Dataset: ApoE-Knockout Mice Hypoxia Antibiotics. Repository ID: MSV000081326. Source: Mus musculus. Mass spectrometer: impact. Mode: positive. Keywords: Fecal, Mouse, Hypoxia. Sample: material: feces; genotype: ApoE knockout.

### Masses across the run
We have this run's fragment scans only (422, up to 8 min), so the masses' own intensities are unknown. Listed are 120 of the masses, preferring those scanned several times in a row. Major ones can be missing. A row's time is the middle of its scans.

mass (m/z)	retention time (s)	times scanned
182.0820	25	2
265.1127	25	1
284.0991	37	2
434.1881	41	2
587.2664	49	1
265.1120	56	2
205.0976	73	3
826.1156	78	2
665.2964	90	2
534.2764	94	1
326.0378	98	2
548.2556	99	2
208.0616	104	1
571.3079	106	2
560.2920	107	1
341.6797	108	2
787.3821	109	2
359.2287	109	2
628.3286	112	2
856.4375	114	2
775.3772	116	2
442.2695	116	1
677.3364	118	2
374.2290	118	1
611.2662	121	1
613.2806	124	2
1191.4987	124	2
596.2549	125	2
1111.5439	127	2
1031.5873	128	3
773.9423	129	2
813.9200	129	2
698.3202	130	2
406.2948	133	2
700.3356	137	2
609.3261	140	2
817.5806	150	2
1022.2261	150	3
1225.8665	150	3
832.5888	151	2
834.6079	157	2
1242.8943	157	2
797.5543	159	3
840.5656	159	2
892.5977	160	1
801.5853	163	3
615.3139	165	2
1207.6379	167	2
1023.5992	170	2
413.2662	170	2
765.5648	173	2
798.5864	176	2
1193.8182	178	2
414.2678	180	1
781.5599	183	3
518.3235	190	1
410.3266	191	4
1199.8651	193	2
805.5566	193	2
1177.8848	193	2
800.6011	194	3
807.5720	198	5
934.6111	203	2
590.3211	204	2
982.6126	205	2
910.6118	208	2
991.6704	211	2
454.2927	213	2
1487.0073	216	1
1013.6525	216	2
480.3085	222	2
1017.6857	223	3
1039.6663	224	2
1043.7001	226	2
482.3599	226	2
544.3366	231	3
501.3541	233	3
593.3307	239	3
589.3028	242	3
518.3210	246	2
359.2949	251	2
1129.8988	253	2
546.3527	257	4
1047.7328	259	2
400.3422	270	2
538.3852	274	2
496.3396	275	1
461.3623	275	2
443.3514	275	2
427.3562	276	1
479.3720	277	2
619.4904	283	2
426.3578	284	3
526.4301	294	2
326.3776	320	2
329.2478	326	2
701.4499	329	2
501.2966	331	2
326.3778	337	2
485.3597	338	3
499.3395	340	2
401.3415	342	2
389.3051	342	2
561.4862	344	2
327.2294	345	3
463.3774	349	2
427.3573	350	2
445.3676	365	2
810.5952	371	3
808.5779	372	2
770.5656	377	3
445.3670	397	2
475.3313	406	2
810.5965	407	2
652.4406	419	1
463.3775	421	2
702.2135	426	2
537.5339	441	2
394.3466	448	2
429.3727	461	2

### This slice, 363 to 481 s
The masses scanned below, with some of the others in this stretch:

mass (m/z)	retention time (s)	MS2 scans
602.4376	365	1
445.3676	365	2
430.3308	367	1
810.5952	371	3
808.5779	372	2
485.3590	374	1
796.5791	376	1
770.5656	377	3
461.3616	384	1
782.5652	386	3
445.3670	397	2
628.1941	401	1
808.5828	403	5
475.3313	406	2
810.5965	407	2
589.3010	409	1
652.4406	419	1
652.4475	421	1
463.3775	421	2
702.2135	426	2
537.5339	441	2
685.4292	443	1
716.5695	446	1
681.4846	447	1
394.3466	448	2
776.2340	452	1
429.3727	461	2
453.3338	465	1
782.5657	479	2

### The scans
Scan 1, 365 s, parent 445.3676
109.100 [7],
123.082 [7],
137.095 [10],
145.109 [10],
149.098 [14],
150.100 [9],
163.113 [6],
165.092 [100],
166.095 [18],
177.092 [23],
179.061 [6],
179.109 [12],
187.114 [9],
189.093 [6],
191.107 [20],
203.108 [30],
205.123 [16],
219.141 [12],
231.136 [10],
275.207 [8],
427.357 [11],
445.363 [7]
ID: Composition C29H49O3+; not identified further. A better scan would help confirm this. (p = 0.97).
Assigned peaks:
  165.092 C10H13O2+
  177.092 C11H13O2+
  191.107 C12H15O2+
  203.108 C13H15O2+
  205.123 C13H17O2+
  427.357 C29H47O2+ (H2O lost)
  445.363 precursor

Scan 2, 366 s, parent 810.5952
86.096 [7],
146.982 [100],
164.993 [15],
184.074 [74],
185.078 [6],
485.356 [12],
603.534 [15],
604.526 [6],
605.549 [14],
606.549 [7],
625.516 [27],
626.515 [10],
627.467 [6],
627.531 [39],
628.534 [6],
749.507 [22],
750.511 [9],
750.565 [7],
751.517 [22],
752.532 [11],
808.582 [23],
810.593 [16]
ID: A weak lead: PC 36:1, C44H86NO8P, [M+Na]+. A better scan would help confirm this. (p = 0.51).
Assigned peaks:
  86.096 C5H12N+
  146.982 C2H5NaO4P+
  164.993 C2H7NaO5P+
  606.549 C38H72NO4+
  810.593 precursor

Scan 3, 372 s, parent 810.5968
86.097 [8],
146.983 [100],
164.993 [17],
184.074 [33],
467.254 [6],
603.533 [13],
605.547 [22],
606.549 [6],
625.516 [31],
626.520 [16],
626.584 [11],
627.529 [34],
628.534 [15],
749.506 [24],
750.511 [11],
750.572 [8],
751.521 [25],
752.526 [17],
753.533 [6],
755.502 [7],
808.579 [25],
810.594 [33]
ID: Composition C46H85NO8P+; not identified further. A better scan would help confirm this.

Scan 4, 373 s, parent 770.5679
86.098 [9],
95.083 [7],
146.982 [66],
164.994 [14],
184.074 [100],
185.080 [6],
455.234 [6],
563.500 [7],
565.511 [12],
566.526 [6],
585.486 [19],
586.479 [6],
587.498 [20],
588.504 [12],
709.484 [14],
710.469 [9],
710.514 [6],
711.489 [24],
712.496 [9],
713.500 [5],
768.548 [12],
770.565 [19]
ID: Tentative composition C43H81NO8P+.
Assigned peaks:
  164.994 C4H6O5P+
  184.074 C5H15NO4P+
  585.486 C38H65O4+
  710.514 C40H73NO7P+ (C3H8O lost)
  712.496 C39H71NO8P+ (C4H10 lost)
  770.565 precursor

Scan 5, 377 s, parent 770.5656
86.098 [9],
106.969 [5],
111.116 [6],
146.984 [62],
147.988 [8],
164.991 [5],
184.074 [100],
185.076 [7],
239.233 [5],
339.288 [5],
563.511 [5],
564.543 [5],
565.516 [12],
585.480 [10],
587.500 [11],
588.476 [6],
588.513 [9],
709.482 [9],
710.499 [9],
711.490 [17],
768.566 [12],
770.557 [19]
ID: Tentative composition C43H81NO8P+.
Assigned peaks:
  111.116 C8H15+
  146.984 C4H4O4P+
  184.074 C5H15NO4P+
  339.288 C21H39O3+

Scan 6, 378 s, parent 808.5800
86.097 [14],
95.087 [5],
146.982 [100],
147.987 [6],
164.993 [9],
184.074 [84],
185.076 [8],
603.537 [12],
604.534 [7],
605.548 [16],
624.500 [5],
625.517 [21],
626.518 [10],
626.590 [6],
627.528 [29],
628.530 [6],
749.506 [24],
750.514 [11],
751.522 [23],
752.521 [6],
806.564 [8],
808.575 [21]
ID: Composition C46H83NO8P+; not identified further. (p = 0.93). Class: Glycerophospholipids.
Assigned peaks:
  86.097 C5H12N+
  184.074 C5H15NO4P+
  603.537 C39H71O4+
  604.534 C38H70NO4+
  605.548 C39H73O4+
  626.590 C42H76NO2+
  750.514 C42H73NO8P+ (C4H10 lost)
  752.521 C42H75NO8P+ (C4H8 lost)

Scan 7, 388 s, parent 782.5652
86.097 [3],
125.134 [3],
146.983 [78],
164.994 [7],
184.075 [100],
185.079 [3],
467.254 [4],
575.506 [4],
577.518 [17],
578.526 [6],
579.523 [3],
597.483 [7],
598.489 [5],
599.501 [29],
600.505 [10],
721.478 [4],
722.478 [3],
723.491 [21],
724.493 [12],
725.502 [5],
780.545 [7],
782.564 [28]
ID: Tentative composition C42H82NNaO8P+. (p = 0.64).
Assigned peaks:
  146.983 C2H5NaO4P+
  164.994 C2H7NaO5P+
  723.491 C39H73NaO8P+ (C3H9N lost)
  724.493 C38H72NNaO8P+ (C4H10 lost)
  782.564 precursor

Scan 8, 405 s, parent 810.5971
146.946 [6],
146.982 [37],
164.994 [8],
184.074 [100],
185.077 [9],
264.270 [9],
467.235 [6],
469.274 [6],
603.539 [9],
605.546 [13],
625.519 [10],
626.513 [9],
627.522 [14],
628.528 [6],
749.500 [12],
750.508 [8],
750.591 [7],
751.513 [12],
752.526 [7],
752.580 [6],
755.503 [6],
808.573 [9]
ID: Ion C46H85NO8P+, likely [M+H]+ of C46H84NO8P; structure open. (p = 0.81). Class: Glycerophospholipids.
Assigned peaks:
  184.074 C5H15NO4P+
  264.270 C18H34N+
  469.274 C25H42O6P+
  603.539 C39H71O4+
  752.526 C42H75NO8P+ (C4H10 lost)

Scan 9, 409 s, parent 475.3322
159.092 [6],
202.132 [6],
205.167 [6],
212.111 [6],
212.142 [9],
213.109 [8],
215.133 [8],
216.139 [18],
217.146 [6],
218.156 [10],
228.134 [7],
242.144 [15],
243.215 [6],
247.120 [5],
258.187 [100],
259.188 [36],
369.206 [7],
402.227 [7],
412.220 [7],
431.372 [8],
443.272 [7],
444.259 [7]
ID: Tentative composition C31H43N2O2+. (p = 0.52).
Assigned peaks:
  159.092 C10H11N2+
  212.142 C15H18N+
  216.139 C14H18NO+
  258.187 C17H24NO+

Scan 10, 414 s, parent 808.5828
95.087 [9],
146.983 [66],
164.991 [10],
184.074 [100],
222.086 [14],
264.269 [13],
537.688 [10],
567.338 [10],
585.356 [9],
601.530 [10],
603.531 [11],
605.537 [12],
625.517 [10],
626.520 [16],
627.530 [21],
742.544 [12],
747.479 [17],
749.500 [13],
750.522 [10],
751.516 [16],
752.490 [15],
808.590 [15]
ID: Tentative composition C46H83NO8P+. (p = 0.76). Class: Glycerophospholipids.
Assigned peaks:
  184.074 C5H15NO4P+
  264.269 C18H34N+
  585.356 C31H54O8P+
  742.544 C41H77NO8P+ (C5H6 lost)
  750.522 C43H75O8P+•
  751.516 C42H74NO8P+•
  808.590 precursor

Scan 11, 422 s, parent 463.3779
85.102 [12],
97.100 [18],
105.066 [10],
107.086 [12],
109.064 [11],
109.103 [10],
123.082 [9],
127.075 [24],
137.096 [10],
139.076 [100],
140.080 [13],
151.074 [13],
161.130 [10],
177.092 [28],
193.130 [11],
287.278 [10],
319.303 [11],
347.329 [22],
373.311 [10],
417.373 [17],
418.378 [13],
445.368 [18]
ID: Ion C29H51O4+, likely [M+H]+ of C29H50O4; structure open. (p = 0.82).
Possible structures for C29H50O4 [M+H]+ (probability):
  Alpha-Tocospiro A, CC(=O)C1(O)C(C)=C(C)C(=O)C12CCC(C)(CCCC(C)CCCC(C)CCCC(C)C)O2 36%
  CC(=O)C12OC(C)(CCCC(C)CCCC(C)CCCC(C)C)CCC1(O)C(=O)C(C)=C2C 11%
  CC1=C(CCC(C)(O)CCCC(C)CCCC(C)CCCC(C)C)C(=O)C2(C)OC2(C)C1=O 8%
  CC1=C(C)C(=O)C2(CCC(C)(O)CCCC(C)CCCC(C)CCCC(C)C)OC2(C)C1=O 7%
  CCCCCCCCCCCCCCCCC(C)(O)CCC12OC1(C)C(=O)C(C)=C(C)C2=O 5%
  none of these 33%
Assigned peaks:
  85.102 C6H13+
  107.086 C8H11+
  109.064 C7H9O+
  127.075 C7H11O2+
  137.096 C9H13O+
  139.076 C8H11O2+
  177.092 C11H13O2+
  373.311 C25H41O2+ (C4H10O2 lost)
  417.373 C28H49O2+ (CH2O2 lost)
  445.368 C29H49O3+ (H2O lost)

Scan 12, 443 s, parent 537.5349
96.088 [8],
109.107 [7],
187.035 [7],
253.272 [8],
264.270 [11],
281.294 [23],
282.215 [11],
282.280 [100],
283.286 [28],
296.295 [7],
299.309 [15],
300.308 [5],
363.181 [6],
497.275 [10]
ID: Ion C34H69N2O2+, likely [M+H]+ of C34H68N2O2; structure open. A better scan would help confirm this. (p = 0.93).
Possible structures for C34H68N2O2 [M+H]+ (probability):
  N-[2-(hexadecanoylamino)ethyl]hexadecanamide, CCCCCCCCCCCCCCCC(=O)NCCNC(=O)CCCCCCCCCCCCCCC 45%
  none of these 55%
Assigned peaks:
  264.270 C18H34N+
  281.294 C18H37N2+
  282.280 C18H36NO+
  296.295 C19H38NO+

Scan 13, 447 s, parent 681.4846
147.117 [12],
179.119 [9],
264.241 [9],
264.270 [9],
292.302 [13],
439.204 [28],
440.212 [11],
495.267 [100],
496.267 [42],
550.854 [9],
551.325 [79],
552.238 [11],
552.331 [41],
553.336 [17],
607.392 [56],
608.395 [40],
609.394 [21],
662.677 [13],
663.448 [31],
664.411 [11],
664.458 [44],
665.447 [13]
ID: Tentative composition C42H67NO4P+. (p = 0.84) Class: Organic phosphoric acids and derivatives. The selected precursor is its M+1 isotope peak.

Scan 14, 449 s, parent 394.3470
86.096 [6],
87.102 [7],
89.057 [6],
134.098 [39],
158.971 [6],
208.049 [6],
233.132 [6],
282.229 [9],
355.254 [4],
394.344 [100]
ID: Low-mass fragments fit 134.098 C9H12N+, 86.096 C5H12N+. Formula candidates: C28H44N+, score 0.29.

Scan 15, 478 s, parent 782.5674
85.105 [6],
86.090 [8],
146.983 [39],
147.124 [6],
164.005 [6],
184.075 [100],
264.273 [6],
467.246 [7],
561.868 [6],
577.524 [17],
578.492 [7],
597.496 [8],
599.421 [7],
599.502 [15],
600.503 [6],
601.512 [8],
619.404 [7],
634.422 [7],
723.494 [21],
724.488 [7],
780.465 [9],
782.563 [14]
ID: Ion C44H81NO8P+, likely [M+H]+ of C44H80NO8P; structure open. (p = 0.76). Class: Glycerophospholipids.
Assigned peaks:
  184.075 C5H15NO4P+
  578.492 C32H69NO5P+
  599.502 C39H67O4+
  723.494 C41H72O8P+ (C3H9N lost)
  724.488 C40H71NO8P+ (C4H10 lost)
  782.563 precursor

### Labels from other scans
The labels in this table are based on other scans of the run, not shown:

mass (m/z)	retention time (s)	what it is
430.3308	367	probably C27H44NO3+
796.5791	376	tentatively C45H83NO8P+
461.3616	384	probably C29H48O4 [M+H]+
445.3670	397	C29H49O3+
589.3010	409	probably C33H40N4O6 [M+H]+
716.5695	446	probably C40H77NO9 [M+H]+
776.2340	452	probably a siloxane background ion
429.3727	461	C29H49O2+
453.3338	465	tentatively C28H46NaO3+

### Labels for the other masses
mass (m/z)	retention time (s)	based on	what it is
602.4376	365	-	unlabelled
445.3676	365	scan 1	probably C29H49O3+
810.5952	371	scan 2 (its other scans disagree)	tentatively PC 36:1, C44H86NO8P [M+Na]+
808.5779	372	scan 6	C46H83NO8P+
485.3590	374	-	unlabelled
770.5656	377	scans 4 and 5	tentatively C43H81NO8P+
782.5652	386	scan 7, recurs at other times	tentatively C42H82NNaO8P+ (perhaps background, or a peak's tail)
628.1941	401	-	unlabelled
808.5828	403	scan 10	tentatively C46H83NO8P+
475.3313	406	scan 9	tentatively C31H43N2O2+
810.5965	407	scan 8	probably C46H84NO8P [M+H]+
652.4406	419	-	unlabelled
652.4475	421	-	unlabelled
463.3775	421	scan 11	probably C29H50O4 [M+H]+
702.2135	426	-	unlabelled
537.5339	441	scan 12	probably C34H68N2O2 [M+H]+
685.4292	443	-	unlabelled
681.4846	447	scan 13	perhaps an isotope peak of C42H67NO4P+
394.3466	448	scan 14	unlabelled
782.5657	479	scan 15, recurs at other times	probably C44H80NO8P [M+H]+ (perhaps background, or a peak's tail)